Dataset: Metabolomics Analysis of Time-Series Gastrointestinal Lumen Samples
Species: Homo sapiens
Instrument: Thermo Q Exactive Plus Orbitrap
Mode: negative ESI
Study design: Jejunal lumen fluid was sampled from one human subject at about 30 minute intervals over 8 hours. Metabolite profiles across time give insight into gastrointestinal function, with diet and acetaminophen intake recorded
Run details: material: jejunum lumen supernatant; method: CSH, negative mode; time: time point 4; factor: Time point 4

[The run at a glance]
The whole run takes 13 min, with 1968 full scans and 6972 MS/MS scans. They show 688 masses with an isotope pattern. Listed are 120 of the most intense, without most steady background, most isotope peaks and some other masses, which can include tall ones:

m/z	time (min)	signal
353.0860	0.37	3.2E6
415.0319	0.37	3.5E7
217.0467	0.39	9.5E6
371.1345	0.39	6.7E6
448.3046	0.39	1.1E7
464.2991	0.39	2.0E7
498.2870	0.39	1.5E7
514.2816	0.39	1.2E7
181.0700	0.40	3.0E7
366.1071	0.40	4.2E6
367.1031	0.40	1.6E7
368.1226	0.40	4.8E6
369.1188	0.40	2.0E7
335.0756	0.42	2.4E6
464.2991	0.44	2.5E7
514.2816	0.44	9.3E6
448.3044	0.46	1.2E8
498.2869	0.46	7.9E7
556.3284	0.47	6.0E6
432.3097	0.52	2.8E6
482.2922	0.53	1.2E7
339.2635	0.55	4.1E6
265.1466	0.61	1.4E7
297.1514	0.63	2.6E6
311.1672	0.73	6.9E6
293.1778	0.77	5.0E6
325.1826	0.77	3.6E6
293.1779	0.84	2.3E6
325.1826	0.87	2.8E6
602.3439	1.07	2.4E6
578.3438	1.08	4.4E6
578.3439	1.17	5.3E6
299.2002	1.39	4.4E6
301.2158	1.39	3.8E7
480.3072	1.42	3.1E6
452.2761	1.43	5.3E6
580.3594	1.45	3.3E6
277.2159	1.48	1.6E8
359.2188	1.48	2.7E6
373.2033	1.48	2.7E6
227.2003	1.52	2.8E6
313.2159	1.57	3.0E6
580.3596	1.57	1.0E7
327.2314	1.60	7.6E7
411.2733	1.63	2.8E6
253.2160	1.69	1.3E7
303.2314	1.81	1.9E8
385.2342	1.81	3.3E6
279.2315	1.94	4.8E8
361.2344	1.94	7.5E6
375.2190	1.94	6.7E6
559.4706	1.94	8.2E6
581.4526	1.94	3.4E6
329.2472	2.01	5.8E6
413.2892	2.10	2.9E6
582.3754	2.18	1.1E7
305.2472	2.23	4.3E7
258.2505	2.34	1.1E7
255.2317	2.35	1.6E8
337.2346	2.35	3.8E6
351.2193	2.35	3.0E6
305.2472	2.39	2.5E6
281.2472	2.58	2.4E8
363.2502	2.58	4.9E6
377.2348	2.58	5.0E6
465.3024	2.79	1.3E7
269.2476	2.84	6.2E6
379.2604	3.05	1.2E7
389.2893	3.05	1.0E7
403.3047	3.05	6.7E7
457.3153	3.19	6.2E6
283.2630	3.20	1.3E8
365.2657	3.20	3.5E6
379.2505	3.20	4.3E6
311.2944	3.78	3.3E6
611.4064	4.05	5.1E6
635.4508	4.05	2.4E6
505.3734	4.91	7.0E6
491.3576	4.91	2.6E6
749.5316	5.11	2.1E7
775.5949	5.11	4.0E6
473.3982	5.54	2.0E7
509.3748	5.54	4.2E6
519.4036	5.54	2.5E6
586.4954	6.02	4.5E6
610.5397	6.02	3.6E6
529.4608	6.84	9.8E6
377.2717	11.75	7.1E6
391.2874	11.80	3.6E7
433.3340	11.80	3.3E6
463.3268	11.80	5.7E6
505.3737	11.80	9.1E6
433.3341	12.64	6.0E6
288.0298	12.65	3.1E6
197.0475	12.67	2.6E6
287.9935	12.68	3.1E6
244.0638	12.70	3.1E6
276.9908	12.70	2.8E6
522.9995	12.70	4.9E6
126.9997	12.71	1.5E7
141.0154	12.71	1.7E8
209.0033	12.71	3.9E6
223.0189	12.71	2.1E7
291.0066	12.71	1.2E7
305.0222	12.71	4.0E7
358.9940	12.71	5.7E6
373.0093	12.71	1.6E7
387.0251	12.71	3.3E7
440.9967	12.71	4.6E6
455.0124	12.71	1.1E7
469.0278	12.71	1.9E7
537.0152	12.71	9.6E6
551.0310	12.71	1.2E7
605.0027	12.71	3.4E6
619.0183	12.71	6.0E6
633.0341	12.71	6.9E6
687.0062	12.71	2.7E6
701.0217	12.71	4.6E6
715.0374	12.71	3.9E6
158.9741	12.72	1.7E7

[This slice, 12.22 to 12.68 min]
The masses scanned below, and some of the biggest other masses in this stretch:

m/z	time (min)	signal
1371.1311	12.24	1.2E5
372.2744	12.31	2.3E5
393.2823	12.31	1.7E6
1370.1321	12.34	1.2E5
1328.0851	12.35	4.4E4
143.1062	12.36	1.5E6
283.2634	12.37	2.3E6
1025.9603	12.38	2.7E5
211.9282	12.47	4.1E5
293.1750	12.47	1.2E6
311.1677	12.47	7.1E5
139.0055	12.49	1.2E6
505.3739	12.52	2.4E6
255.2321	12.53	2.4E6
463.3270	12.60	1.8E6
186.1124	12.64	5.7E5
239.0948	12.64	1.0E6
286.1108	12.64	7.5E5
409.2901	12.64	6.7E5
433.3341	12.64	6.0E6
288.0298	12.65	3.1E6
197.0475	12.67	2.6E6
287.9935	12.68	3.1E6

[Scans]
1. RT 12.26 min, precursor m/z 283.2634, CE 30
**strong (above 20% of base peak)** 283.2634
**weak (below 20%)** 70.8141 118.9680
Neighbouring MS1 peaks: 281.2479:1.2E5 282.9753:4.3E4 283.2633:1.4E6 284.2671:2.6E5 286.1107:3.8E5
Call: Ion formula C18H35O2-; adduct and structure open. This scan alone may not settle the call.

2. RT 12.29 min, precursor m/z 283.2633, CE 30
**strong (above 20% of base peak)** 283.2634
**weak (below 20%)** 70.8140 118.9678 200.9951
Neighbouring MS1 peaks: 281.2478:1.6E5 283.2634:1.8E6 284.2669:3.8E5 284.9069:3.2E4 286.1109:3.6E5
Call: Ion formula C18H35O2-; adduct and structure open. This scan alone may not settle the call.

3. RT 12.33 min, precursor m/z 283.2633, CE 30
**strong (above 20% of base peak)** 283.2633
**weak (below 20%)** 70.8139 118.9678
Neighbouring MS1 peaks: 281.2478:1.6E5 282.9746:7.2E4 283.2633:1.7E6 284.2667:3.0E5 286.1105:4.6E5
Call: Ion formula C18H35O2-; adduct and structure open. This scan alone may not settle the call.

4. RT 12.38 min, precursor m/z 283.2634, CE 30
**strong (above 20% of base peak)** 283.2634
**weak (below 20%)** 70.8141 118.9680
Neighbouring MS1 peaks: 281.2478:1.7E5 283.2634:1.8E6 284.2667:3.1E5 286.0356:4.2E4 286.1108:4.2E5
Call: Ion formula C18H35O2-; adduct and structure open. This scan alone may not settle the call.

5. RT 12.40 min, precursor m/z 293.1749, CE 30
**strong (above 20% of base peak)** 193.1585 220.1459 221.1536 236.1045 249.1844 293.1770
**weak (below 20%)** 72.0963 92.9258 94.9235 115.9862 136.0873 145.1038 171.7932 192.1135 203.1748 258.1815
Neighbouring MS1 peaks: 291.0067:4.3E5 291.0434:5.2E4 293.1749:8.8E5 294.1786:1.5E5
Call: The ion is best explained as C17H25O4-.
Annotated peaks:
  293.1770: C17H25O4- precursor
  249.1844: C16H25O2- (CO2 lost)
  236.1045: C13H16O4-•
  221.1536: C14H21O2- (C3H4O2 lost)
  220.1459: C14H20O2-•
  193.1585: C13H21O-
  192.1135: C12H16O2-•

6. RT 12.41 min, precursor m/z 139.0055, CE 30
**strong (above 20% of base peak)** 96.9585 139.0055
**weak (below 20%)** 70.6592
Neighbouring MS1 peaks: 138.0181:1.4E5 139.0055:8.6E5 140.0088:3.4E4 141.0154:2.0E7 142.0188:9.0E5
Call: Ion C3H7O4S-, likely [M-H]- of C3H8O4S; structure open. This scan alone may not settle the call.
Structure candidates for C3H8O4S [M-H]-, most likely first:
  propan-2-yl hydrogen sulfate, CC(C)OS(=O)(=O)O: 0.24
  propyl hydrogen sulfate, CCCOS(=O)(=O)O: 0.17
  not listed: 0.59
Annotated peaks:
  139.0055: C3H7O4S- precursor
  96.9585: HO4S- (C3H6 lost)

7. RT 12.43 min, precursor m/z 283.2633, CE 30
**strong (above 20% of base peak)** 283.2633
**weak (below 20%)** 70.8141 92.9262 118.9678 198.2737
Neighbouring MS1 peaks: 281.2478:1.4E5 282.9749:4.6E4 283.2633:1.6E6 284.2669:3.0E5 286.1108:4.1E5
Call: Ion formula C18H35O2-; adduct and structure open.

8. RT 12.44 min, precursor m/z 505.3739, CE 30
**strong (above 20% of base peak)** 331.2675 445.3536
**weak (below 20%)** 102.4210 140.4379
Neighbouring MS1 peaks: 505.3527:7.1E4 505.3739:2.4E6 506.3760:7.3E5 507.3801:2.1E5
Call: Ion formula probably C27H53O8-. This scan alone may not settle the call.

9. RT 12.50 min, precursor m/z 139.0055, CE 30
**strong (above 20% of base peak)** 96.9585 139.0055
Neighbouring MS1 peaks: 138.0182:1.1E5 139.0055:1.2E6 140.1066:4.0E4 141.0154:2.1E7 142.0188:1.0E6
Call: Ion C3H7O4S-, likely [M-H]- of C3H8O4S; structure open. Likely class: Organic sulfuric acids and derivatives. This scan alone may not settle the call.
Structure candidates for C3H8O4S [M-H]-, most likely first:
  propan-2-yl hydrogen sulfate, CC(C)OS(=O)(=O)O: 0.24
  propyl hydrogen sulfate, CCCOS(=O)(=O)O: 0.17
  not listed: 0.59
Annotated peaks:
  139.0055: C3H7O4S- precursor
  96.9585: HO4S- (C3H6 lost)

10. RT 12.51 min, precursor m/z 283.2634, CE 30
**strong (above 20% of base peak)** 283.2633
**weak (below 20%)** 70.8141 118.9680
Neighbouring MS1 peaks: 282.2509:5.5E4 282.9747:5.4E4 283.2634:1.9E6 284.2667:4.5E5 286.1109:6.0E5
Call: Ion formula C18H35O2-; adduct and structure open. This scan alone may not settle the call.

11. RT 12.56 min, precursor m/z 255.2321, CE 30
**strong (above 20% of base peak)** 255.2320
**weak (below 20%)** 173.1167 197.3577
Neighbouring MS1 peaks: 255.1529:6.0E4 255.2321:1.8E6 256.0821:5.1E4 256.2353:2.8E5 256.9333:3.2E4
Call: Ion formula probably C16H31O2-. This scan alone may not settle the call.

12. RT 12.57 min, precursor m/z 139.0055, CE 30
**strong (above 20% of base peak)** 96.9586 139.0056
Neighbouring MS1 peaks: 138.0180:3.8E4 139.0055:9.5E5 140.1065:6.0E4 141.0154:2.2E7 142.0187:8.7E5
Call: Ion C3H7O4S-, likely [M-H]- of C3H8O4S; structure open. This scan alone may not settle the call.
Structure candidates for C3H8O4S [M-H]-, most likely first:
  propan-2-yl hydrogen sulfate, CC(C)OS(=O)(=O)O: 0.21
  propyl hydrogen sulfate, CCCOS(=O)(=O)O: 0.15
  not listed: 0.64
Annotated peaks:
  139.0056: C3H7O4S- precursor
  96.9586: HO4S- (C3H6 lost)

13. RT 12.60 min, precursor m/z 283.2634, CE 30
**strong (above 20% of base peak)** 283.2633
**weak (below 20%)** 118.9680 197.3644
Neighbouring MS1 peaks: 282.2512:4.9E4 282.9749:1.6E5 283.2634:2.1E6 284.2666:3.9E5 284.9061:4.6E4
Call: Ion formula C18H35O2-; adduct and structure open. This scan alone may not settle the call.

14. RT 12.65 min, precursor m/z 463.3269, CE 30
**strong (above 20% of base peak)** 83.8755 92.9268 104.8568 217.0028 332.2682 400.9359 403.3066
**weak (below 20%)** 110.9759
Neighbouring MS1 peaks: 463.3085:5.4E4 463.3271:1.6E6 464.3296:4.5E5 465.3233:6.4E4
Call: Ion formula probably C24H47O8-. This scan alone may not settle the call. Much of the strong signal is not assigned to this ion.

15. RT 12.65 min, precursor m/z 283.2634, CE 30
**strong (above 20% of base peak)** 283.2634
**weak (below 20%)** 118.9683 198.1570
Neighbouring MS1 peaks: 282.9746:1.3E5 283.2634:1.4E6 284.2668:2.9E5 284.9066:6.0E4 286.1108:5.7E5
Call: Ion formula C18H35O2-; adduct and structure open. This scan alone may not settle the call.

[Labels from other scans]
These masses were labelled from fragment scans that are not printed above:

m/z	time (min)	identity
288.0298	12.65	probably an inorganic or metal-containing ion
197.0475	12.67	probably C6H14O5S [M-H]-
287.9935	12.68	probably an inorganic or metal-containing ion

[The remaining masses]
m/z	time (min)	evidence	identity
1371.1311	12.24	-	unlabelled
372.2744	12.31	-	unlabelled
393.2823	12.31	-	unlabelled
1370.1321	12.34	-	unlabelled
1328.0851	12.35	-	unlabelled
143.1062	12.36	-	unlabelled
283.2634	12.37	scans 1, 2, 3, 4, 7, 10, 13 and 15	probably C18H35O2-
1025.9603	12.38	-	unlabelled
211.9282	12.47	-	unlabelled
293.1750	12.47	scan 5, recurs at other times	C17H25O4- (perhaps background, or a peak's tail)
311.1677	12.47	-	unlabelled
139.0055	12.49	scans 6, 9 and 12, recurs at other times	probably C3H8O4S [M-H]- (perhaps background, or a peak's tail)
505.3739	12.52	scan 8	tentatively C27H53O8-
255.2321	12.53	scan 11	tentatively C16H31O2-
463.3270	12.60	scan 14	tentatively C24H47O8- (the spectrum may be mixed)
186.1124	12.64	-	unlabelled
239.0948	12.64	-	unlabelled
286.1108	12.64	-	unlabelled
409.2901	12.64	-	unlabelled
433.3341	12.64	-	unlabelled